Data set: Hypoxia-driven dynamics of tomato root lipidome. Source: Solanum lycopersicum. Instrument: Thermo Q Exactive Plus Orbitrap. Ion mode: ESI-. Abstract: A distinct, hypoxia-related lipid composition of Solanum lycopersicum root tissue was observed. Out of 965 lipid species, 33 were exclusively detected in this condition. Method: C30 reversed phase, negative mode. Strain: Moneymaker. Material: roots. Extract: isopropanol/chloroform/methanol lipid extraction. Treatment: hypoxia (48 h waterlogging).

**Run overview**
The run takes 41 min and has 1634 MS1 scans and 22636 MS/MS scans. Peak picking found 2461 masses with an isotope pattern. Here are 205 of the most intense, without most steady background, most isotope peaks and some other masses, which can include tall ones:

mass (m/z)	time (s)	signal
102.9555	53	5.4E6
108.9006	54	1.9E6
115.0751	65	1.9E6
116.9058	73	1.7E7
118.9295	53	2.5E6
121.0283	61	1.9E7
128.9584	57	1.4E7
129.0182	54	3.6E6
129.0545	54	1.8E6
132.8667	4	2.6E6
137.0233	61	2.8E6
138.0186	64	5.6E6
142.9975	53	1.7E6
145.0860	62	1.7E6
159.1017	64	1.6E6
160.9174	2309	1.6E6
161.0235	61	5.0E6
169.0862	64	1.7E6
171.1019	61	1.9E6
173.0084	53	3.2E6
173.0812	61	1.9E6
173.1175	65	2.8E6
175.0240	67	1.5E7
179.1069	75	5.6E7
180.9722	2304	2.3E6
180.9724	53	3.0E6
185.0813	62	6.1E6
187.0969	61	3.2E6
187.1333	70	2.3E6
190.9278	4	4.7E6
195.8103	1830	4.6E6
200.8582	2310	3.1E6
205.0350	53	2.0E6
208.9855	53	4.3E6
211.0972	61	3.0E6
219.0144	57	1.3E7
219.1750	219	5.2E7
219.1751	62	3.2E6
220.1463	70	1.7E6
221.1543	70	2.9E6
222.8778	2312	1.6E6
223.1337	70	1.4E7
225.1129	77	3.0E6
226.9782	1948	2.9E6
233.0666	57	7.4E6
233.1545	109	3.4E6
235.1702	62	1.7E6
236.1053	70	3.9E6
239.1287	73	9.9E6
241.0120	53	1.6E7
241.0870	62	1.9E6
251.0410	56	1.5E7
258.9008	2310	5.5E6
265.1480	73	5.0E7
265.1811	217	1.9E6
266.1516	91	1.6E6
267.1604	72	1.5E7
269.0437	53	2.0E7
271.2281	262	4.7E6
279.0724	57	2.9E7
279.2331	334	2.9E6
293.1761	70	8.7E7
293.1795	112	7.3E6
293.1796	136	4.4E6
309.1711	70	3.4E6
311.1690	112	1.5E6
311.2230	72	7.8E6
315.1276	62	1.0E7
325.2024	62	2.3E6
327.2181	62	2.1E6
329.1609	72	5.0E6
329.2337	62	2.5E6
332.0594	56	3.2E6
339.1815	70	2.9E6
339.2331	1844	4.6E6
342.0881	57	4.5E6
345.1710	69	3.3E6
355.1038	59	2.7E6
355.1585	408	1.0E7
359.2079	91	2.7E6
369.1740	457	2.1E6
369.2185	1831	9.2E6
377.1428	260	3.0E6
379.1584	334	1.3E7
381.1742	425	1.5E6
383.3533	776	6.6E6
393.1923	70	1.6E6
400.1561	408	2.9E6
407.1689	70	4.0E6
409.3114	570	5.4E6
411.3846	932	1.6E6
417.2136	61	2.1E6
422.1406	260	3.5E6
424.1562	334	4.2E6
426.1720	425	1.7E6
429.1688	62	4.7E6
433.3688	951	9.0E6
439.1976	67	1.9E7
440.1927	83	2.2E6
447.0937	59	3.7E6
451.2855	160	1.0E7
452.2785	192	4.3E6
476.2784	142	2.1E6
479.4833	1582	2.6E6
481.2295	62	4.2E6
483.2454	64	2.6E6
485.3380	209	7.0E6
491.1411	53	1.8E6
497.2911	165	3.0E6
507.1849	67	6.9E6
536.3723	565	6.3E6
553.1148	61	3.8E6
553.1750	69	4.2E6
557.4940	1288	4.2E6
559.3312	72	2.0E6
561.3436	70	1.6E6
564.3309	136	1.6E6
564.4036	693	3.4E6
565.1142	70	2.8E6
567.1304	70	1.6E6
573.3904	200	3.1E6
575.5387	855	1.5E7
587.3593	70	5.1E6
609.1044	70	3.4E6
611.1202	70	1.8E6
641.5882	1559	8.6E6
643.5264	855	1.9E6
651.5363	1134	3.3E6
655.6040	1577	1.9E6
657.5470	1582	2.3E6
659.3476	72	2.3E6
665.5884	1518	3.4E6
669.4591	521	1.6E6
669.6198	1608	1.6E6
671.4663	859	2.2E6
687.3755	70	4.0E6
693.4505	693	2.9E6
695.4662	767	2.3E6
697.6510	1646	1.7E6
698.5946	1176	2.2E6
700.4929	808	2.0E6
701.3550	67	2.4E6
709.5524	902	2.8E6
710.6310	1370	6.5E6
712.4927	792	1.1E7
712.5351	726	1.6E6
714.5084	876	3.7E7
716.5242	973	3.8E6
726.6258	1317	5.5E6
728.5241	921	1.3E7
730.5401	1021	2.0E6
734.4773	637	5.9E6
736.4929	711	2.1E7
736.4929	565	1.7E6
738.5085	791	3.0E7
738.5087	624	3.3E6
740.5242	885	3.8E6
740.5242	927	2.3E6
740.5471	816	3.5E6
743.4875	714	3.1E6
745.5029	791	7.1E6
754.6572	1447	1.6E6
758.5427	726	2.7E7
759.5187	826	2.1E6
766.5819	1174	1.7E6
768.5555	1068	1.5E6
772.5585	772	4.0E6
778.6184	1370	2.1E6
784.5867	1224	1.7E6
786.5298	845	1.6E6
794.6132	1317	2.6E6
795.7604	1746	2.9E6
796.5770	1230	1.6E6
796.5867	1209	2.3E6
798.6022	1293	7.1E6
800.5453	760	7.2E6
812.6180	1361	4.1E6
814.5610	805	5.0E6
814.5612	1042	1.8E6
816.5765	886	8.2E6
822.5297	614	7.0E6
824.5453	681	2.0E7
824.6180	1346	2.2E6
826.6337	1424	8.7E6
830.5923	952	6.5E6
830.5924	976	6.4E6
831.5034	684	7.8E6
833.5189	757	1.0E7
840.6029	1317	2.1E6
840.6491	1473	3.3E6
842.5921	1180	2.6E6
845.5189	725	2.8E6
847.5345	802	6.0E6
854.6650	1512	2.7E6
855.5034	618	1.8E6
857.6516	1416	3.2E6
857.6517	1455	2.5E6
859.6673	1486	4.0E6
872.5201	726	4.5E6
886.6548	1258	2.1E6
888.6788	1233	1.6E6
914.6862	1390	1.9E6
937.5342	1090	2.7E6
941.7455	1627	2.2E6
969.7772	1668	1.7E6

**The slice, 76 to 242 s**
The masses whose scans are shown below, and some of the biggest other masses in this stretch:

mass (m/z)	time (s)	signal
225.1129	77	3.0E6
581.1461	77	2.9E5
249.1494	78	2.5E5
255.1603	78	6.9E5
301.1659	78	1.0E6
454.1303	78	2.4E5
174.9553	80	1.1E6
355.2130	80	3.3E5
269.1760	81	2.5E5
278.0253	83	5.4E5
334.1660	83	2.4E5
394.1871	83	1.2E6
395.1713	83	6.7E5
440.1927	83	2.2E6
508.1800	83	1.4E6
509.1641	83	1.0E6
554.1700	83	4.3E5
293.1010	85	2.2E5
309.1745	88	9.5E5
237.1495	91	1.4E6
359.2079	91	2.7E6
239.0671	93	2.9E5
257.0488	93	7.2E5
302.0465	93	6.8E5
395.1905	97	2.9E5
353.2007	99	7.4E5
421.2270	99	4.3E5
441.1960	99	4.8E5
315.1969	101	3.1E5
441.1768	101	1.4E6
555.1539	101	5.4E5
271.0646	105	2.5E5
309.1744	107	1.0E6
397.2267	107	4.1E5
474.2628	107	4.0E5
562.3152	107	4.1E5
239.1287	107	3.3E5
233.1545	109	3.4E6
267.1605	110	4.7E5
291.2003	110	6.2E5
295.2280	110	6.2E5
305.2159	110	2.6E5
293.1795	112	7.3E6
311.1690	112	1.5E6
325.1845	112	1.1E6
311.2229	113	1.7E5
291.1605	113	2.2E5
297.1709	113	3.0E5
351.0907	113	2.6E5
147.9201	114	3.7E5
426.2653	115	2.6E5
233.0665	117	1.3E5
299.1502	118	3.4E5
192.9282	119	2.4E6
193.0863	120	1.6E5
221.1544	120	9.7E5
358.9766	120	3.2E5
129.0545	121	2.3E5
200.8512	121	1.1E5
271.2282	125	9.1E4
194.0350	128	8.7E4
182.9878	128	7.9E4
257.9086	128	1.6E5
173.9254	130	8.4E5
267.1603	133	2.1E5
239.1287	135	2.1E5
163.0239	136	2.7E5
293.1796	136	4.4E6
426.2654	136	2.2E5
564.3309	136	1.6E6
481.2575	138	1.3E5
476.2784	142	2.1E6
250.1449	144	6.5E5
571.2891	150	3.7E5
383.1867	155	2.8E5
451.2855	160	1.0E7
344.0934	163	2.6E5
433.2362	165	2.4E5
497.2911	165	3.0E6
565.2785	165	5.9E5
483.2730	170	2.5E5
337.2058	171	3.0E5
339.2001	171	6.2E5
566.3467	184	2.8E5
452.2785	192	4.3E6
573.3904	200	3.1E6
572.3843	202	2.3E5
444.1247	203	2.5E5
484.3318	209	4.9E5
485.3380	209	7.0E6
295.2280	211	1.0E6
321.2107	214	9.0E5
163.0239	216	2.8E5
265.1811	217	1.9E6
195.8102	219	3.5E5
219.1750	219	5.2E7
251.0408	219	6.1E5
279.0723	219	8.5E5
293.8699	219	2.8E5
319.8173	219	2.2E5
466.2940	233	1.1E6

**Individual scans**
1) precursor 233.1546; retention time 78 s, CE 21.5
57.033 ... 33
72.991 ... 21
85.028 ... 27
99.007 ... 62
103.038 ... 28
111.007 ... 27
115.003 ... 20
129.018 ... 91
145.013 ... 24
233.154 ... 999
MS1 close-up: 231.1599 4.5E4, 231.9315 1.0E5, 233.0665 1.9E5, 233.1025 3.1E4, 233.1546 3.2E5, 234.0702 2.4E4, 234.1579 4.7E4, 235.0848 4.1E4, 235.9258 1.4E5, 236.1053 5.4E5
Tentative composition C15H21O2-. This ion alone may not settle the call.

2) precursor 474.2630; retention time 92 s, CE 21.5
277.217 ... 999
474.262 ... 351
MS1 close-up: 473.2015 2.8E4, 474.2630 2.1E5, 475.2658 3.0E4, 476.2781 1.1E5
[M-H]- of LPE 18:3, C23H42NO7P (rule-based lipid annotation).
Peak assignments:
- 474.262 C23H41NO7P- (precursor)
- 277.217 C18H29O2-

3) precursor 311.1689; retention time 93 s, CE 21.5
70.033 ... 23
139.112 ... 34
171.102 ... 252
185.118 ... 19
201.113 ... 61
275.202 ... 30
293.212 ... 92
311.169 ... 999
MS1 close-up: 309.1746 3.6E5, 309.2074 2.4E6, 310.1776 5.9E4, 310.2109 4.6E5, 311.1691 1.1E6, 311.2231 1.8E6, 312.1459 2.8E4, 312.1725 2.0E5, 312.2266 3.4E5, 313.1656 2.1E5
Likely formula C17H28O3S ([M-H]-, ion C17H27O3S-). This scan alone may not settle the call. Estimated probability 0.72. The spectrum may be mixed.
Peak assignments:
- 311.169 C17H27O3S- (precursor)
- 185.118 C10H17O3-
- 171.102 C9H15O3-

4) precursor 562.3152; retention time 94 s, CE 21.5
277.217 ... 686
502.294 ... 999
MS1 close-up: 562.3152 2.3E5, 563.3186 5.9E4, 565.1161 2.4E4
[M+HCOO]- of LPC 18:3, C26H48NO7P (rule-based lipid annotation).
Peak assignments:
- 502.294 C25H45NO7P-
- 277.217 C18H29O2-

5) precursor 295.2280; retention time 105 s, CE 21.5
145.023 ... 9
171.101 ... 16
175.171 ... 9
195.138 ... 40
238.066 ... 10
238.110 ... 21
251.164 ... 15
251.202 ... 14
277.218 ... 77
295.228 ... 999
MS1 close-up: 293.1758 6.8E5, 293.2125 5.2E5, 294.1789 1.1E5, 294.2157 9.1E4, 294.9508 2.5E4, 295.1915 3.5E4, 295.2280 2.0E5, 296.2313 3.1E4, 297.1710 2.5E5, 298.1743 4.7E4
The ion is C18H31O3-. Estimated probability 1.00. Likely class: Fatty Acyls.
Peak assignments:
- 295.228 C18H31O3- (precursor)
- 277.218 C18H29O2-
- 251.202 C16H27O2-
- 195.138 C12H19O2-
- 175.171 C10H23O2-

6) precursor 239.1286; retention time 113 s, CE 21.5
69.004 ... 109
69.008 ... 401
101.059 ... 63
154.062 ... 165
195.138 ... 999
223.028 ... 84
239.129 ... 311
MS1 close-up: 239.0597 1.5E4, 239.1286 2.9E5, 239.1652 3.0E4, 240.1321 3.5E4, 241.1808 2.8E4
Tentative composition C13H19O4-. This scan alone may not settle the call. Estimated probability 0.69.
Peak assignments:
- 239.129 C13H19O4- (precursor)
- 195.138 C12H19O2-

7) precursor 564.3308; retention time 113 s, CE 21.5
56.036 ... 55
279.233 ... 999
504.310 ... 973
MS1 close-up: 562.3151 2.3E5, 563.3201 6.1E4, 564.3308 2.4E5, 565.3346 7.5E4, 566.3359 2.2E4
lysophosphatidylcholine; LPC 18:2; C26H50NO7P; [M+HCOO]-.
Peak assignments:
- 504.310 C25H47NO7P-
- 279.233 C18H31O2-

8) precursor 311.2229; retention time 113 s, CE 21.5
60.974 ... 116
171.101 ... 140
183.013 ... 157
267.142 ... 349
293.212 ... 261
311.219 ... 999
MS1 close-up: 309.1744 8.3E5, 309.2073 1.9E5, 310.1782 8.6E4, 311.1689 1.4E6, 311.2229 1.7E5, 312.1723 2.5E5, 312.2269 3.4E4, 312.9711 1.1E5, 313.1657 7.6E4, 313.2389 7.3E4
Likely formula C18H32O4 ([M-H]-, ion C18H31O4-). The spectrum may be mixed.

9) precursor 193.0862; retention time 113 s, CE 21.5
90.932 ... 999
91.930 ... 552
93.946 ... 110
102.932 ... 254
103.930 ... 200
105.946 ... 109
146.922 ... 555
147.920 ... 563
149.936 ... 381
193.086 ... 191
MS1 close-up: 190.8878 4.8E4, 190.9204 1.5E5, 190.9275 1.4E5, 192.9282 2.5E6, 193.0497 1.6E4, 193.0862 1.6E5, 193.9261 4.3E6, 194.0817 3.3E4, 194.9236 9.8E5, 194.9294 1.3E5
Likely inorganic or metal-containing ion. Estimated probability 0.80. The spectrum may be mixed.

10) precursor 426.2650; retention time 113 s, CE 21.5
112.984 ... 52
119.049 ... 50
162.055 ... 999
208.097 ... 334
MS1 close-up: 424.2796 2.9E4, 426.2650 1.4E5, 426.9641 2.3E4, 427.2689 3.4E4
Likely formula C26H37NO4 ([M-H]-, ion C26H36NO4-). Estimated probability 0.96.
Peak assignments:
- 208.097 C11H14NO3-
- 162.055 C9H8NO2-

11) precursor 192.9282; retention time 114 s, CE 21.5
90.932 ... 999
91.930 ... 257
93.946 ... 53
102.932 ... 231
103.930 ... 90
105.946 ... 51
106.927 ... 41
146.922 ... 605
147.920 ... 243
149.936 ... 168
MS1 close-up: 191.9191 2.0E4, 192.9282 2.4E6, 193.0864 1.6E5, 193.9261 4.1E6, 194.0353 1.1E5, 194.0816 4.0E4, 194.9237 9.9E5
Likely inorganic or metal-containing ion. Estimated probability 0.80.

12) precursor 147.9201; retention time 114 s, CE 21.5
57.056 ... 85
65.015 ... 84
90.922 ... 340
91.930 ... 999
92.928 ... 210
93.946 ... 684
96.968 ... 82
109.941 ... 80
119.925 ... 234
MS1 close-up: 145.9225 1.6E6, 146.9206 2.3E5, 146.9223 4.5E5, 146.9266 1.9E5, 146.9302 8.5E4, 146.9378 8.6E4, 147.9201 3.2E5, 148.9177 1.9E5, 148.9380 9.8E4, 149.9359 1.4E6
Likely inorganic or metal-containing ion. Estimated probability 0.80.

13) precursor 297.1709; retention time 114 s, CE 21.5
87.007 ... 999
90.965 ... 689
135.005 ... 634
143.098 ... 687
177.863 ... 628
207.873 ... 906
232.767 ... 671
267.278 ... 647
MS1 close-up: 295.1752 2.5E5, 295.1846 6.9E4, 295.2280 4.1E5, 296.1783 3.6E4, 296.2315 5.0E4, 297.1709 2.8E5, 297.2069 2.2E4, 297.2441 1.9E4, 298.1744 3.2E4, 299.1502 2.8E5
Tentative composition C16H25O5-. This scan alone may not settle the call.

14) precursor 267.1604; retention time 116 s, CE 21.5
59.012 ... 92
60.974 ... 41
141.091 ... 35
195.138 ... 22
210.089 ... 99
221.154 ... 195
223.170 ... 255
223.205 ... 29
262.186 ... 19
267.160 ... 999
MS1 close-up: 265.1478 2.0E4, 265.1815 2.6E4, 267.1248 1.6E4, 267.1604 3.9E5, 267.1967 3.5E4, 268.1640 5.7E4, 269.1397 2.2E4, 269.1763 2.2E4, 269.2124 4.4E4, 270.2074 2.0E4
The ion is C15H23O4-. Estimated probability 1.00.
Peak assignments:
- 267.160 C15H23O4- (precursor)
- 223.170 C14H23O2-
- 221.154 C14H21O2-
- 210.089 C11H14O4-•

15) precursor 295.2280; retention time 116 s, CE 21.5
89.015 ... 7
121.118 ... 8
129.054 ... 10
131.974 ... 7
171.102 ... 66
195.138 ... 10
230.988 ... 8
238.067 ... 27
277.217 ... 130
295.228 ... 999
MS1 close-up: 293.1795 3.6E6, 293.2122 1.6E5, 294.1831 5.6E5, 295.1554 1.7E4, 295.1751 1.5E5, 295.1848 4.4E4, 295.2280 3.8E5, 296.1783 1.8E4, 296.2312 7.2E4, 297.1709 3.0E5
The ion is C18H31O3-. Estimated probability 1.00. Likely class: Fatty Acyls.
Peak assignments:
- 295.228 C18H31O3- (precursor)
- 277.217 C18H29O2-
- 195.138 C12H19O2-
- 171.102 C9H15O3-

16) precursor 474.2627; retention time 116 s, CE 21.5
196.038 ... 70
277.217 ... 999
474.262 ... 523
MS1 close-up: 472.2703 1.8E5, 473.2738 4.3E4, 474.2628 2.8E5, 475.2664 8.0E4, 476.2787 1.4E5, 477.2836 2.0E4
lysophosphatidylethanolamine; LPE 18:3; C23H42NO7P; [M-H]-.
Peak assignments:
- 474.262 C23H41NO7P- (precursor)
- 277.217 C18H29O2-
- 196.038 C5H11NO5P-

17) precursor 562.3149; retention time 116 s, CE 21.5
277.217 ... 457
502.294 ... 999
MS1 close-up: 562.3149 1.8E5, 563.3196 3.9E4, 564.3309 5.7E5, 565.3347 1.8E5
LPC 18:3, C26H48NO7P, [M+HCOO]-; lysophosphatidylcholine by its class-specific fragments.
Peak assignments:
- 502.294 C25H45NO7P-
- 277.217 C18H29O2-

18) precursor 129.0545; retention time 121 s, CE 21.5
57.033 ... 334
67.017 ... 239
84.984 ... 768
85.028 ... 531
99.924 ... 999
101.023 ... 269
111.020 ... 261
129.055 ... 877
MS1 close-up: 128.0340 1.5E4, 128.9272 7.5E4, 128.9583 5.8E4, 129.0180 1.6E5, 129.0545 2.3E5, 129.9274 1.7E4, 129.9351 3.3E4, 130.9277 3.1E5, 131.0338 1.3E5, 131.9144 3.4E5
No confident match or formula. The spectrum may be mixed.

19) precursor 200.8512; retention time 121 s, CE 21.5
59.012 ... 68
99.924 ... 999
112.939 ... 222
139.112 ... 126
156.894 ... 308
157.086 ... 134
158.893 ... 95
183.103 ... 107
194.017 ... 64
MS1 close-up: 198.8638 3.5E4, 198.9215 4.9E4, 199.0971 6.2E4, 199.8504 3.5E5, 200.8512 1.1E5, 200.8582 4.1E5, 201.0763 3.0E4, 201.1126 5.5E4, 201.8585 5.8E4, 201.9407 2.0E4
Likely inorganic or metal-containing ion. Estimated probability 0.80. The spectrum may be mixed.

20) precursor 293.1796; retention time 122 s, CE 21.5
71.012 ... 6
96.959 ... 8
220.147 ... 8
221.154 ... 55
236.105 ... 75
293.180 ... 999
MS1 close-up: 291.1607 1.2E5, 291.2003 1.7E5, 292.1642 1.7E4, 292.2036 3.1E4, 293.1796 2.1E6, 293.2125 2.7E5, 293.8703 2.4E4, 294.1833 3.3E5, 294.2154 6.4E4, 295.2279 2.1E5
Neutral formula C14H30O4S ([M-H]-); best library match Myristyl sulfate, SMILES CCCCCCCCCCCCCCOS(=O)(=O)O. The spectrum does not place double bonds or branches. Compound class: Organic acids and derivatives > Organic sulfuric acids and derivatives.
Peak assignments:
- 293.180 C14H29O4S- (precursor)
- 221.154 C14H21O2-
- 96.959 HO4S-

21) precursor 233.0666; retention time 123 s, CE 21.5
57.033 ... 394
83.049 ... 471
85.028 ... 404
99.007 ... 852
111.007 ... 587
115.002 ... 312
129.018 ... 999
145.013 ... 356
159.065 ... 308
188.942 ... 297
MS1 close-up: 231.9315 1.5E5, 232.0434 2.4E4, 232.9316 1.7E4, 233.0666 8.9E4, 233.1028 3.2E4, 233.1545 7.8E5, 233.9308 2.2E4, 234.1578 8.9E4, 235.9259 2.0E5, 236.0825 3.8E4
Tentative composition C9H13O7-. This ion alone may not settle the call. The spectrum may be mixed.

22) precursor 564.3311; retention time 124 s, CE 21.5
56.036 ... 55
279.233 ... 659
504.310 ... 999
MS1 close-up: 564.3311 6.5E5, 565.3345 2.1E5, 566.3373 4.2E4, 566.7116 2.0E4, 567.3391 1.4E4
[M+HCOO]- of LPC 18:2, C26H50NO7P (rule-based lipid annotation).
Peak assignments:
- 504.310 C25H47NO7P-
- 279.233 C18H31O2-

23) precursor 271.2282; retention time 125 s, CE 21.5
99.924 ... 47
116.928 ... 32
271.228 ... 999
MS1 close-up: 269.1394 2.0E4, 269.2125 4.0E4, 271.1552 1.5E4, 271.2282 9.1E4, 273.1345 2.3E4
Tentative composition C16H31O3-. This scan alone may not settle the call.

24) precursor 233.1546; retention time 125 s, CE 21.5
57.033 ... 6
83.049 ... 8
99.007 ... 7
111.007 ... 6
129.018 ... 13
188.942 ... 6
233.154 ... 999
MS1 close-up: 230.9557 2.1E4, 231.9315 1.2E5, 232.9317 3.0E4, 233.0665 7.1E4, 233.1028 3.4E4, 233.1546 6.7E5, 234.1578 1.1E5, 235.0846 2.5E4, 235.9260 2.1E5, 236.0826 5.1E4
Tentative composition C15H21O2-. May be an in-source fragment.

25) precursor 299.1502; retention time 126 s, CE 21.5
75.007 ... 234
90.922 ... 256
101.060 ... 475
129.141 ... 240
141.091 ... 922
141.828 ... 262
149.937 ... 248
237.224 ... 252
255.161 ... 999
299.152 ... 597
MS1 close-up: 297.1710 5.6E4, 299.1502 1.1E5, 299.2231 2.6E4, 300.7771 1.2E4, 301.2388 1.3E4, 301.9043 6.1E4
Tentative composition C15H23O6-.

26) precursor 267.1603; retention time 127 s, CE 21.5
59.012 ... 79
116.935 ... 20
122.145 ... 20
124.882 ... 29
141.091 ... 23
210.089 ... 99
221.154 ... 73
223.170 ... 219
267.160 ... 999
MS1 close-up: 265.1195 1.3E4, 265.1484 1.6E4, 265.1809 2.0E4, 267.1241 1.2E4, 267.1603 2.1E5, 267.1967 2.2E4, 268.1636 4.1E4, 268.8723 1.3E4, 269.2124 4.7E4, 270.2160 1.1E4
The ion is C15H23O4-. Estimated probability 1.00.
Peak assignments:
- 267.160 C15H23O4- (precursor)
- 223.170 C14H23O2-
- 221.154 C14H21O2-
- 210.089 C11H14O4-•
- 141.091 C8H13O2-

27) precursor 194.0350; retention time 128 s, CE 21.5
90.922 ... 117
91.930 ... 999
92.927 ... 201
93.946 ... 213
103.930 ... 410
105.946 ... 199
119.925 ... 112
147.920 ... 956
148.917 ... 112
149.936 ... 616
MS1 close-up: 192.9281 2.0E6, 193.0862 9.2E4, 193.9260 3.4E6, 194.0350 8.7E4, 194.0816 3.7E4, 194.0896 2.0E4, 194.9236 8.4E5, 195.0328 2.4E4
Likely inorganic or metal-containing ion. Estimated probability 0.80. The spectrum may be mixed.

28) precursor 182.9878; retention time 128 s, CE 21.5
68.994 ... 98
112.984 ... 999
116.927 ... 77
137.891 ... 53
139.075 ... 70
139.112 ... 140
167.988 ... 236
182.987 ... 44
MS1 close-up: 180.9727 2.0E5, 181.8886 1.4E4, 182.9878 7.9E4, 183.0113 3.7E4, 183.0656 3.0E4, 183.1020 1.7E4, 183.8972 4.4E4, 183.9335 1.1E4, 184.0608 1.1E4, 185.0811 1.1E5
Likely inorganic or metal-containing ion. Estimated probability 0.80. The spectrum may be mixed.

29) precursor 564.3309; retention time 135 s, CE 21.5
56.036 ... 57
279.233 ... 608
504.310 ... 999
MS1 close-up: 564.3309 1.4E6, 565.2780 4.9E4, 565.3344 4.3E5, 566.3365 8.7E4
[M+HCOO]- of LPC 18:2, C26H50NO7P (rule-based lipid annotation). The chain is known only by its carbons and double bonds.
Peak assignments:
- 504.310 C25H47NO7P-
- 279.233 C18H31O2-

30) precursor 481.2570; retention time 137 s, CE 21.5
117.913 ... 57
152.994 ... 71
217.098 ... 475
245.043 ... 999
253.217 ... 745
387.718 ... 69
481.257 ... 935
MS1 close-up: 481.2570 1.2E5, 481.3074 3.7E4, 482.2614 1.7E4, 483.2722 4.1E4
Not annotated.

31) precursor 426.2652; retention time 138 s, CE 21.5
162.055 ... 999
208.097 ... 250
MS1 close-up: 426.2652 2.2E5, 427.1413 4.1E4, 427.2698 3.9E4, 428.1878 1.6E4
Likely formula C26H37NO4 ([M-H]-, ion C26H36NO4-). Estimated probability 0.96.
Peak assignments:
- 208.097 C11H14NO3-
- 162.055 C9H8NO2-

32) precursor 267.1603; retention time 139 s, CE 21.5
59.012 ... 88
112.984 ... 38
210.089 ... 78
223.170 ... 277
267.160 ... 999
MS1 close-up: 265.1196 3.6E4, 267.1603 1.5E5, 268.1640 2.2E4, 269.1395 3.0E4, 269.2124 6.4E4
The ion is C15H23O4-. Estimated probability 1.00.
Peak assignments:
- 267.160 C15H23O4- (precursor)
- 223.170 C14H23O2-
- 210.089 C11H14O4-•

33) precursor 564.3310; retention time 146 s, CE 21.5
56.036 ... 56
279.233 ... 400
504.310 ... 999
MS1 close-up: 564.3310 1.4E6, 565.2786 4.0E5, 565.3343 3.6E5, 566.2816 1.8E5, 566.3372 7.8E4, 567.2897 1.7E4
Lipid: LPC 18:2 (C26H50NO7P, [M+HCOO]-).
Peak assignments:
- 504.310 C25H47NO7P-
- 279.233 C18H31O2-

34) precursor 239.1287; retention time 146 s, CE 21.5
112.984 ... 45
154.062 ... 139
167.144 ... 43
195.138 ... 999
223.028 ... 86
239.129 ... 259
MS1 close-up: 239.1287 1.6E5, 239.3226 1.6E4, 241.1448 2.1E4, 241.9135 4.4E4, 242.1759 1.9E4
Likely formula C13H20O4 ([M-H]-, ion C13H19O4-). Estimated probability 0.96.
Chance of each structure for C13H20O4 [M-H]-:
- 0.07 CC(C)CC(=O)C1=C(O)C(CC(C)C)OC1=O
- 0.07 CC(C)(C)C(=O)C1(O)OC(=O)C=C1C(C)(C)C (in silico)
- 0.86 none of these
Peak assignments:
- 239.129 C13H19O4- (precursor)
- 195.138 C12H19O2-
- 167.144 C11H19O-

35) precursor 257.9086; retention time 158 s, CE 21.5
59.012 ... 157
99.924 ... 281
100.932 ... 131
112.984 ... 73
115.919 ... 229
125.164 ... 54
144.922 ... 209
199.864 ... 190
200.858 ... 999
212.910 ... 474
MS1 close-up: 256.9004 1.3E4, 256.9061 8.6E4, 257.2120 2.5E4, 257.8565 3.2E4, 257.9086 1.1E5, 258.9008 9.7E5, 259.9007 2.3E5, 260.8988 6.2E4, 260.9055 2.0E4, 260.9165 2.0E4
Likely inorganic or metal-containing ion. Estimated probability 0.80.

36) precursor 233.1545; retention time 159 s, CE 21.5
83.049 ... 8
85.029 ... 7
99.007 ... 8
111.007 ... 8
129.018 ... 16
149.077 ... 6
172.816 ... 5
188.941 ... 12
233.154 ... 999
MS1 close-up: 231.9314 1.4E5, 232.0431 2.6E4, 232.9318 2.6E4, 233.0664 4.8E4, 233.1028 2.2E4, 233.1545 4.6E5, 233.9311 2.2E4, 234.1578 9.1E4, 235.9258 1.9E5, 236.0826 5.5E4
Tentative composition C15H21O2-. May be an in-source fragment.

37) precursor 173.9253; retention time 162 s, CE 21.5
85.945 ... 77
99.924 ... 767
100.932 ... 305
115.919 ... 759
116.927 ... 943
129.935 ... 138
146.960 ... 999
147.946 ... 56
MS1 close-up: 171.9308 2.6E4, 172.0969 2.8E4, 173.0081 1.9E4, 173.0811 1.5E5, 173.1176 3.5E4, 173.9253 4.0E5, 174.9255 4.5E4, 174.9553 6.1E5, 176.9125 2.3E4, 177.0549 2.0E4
Likely inorganic or metal-containing ion. Estimated probability 0.80.

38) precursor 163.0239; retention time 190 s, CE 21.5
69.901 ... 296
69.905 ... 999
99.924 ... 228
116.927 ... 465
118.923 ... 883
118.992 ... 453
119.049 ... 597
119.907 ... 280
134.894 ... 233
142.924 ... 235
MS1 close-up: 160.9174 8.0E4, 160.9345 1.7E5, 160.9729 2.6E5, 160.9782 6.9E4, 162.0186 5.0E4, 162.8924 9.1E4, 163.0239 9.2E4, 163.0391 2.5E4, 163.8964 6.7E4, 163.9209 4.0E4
Likely inorganic or metal-containing ion. Estimated probability 0.80. The spectrum may be mixed.

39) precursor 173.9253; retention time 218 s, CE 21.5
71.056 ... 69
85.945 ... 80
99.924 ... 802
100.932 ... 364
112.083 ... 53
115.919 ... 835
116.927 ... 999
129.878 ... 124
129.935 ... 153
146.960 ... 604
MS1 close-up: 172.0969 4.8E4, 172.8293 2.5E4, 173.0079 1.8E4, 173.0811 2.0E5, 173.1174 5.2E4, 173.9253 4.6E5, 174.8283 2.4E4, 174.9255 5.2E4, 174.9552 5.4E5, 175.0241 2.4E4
Likely inorganic or metal-containing ion. Estimated probability 0.80.

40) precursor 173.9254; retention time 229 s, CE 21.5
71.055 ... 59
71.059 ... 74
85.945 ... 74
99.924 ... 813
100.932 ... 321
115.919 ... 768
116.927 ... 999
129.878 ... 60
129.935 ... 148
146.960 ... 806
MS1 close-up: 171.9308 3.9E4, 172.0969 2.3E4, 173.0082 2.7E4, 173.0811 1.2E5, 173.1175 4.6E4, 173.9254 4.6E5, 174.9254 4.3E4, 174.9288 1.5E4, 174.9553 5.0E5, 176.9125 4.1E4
Likely inorganic or metal-containing ion. Estimated probability 0.80.

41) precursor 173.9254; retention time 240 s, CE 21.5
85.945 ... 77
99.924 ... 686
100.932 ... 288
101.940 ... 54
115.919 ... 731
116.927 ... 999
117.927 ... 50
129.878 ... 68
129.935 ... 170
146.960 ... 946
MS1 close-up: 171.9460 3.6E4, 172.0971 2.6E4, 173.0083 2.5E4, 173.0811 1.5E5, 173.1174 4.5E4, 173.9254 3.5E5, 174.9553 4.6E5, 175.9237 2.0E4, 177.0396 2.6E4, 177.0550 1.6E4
Likely inorganic or metal-containing ion. Estimated probability 0.80.

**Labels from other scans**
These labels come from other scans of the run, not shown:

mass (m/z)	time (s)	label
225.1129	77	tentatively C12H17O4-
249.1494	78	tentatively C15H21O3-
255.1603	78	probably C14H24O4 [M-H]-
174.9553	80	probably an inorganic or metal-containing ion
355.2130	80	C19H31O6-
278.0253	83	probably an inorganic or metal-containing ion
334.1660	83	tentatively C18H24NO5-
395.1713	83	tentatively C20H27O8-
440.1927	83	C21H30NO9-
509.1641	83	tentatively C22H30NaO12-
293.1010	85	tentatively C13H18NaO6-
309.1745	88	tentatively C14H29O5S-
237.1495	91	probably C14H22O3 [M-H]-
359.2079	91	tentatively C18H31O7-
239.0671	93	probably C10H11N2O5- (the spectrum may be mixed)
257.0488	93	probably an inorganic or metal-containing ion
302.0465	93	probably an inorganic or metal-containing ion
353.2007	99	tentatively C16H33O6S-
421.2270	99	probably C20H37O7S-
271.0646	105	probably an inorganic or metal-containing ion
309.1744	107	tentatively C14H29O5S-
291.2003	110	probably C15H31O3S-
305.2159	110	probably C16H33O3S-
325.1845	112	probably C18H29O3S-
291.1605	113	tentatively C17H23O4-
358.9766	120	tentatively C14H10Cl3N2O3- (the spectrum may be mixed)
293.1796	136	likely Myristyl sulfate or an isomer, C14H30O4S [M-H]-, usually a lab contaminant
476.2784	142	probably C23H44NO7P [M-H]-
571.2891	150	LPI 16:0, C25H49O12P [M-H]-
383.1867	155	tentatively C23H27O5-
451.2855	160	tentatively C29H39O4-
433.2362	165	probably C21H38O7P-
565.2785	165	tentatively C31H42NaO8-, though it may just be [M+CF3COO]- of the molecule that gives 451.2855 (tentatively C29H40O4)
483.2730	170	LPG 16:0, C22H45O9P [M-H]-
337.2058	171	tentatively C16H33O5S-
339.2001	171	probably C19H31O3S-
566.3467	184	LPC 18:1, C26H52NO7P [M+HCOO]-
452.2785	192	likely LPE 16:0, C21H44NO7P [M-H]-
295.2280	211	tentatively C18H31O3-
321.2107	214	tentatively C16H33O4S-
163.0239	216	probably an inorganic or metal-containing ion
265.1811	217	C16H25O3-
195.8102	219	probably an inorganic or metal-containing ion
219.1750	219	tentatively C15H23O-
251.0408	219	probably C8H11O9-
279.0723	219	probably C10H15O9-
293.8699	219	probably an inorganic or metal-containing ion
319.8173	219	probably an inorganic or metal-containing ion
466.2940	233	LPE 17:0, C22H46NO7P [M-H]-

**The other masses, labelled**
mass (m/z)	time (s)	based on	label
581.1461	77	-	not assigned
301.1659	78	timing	probably [M+HCOO]- of the molecule that gives 255.1603 (C14H24O4)
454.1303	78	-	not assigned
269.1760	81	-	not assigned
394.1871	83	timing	probably [M-H]- of the molecule that gives 440.1927 (C20H29NO7)
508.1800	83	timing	probably [M+HCOO+HCOONa]- of the molecule that gives 440.1927 (C20H29NO7)
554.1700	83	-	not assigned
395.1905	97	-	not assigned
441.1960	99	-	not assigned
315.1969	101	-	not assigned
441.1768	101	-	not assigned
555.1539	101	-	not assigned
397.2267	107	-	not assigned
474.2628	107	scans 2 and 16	LPE 18:3, C23H42NO7P [M-H]-
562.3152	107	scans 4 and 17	LPC 18:3, C26H48NO7P [M+HCOO]-
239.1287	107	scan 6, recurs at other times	tentatively C13H19O4- (perhaps background, or a peak's tail)
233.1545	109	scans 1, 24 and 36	tentatively C15H21O2-
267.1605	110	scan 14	C15H23O4-
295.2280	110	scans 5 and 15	C18H31O3-
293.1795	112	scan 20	putatively Myristyl sulfate or an isomer, C14H30O4S [M-H]-, usually a lab contaminant
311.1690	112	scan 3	probably C17H28O3S [M-H]- (the spectrum may be mixed)
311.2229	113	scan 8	probably C18H32O4 [M-H]- (the spectrum may be mixed)
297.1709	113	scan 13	tentatively C16H25O5-
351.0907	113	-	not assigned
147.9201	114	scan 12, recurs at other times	probably an inorganic or metal-containing ion (perhaps background, or a peak's tail)
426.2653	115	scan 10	probably C26H37NO4 [M-H]-
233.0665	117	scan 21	tentatively C9H13O7- (the spectrum may be mixed)
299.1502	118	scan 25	tentatively C15H23O6-
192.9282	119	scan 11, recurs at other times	probably an inorganic or metal-containing ion (perhaps background, or a peak's tail)
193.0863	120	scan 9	probably an inorganic or metal-containing ion
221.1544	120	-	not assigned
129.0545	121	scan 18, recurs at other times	not assigned (perhaps background, or a peak's tail)
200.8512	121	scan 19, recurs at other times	probably an inorganic or metal-containing ion (perhaps background, or a peak's tail)
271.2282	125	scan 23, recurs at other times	tentatively C16H31O3- (perhaps background, or a peak's tail)
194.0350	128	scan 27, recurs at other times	probably an inorganic or metal-containing ion (perhaps background, or a peak's tail)
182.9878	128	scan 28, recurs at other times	probably an inorganic or metal-containing ion (perhaps background, or a peak's tail)
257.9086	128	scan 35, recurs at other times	probably an inorganic or metal-containing ion (perhaps background, or a peak's tail)
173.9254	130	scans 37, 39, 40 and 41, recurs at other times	probably an inorganic or metal-containing ion (perhaps background, or a peak's tail)
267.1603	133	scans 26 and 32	C15H23O4-
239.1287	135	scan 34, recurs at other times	probably C13H20O4 [M-H]- (perhaps background, or a peak's tail)
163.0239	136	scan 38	probably an inorganic or metal-containing ion
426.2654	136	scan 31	probably C26H37NO4 [M-H]-
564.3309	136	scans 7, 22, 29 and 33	LPC 18:2, C26H50NO7P [M+HCOO]-
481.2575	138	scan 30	not assigned
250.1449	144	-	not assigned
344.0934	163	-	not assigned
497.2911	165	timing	probably [M+HCOO]- of the molecule that gives 451.2855 (tentatively C29H40O4)
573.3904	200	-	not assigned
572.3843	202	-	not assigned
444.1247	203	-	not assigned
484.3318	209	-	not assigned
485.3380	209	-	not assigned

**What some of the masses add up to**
- At 78 s, 2 masses probably come from one molecule, C14H24O4: 255.1603 [M-H]- and 301.1659 [M+HCOO]-.
- At 83 s, 3 masses probably come from one molecule, C20H29NO7: 440.1927 [M+HCOO]-, 394.1871 [M-H]- and 508.1800 [M+HCOO+HCOONa]-.
- At 160 s, 2 masses probably come from one molecule, C29H40O4: 451.2855 [M-H]- and 497.2911 [M+HCOO]-.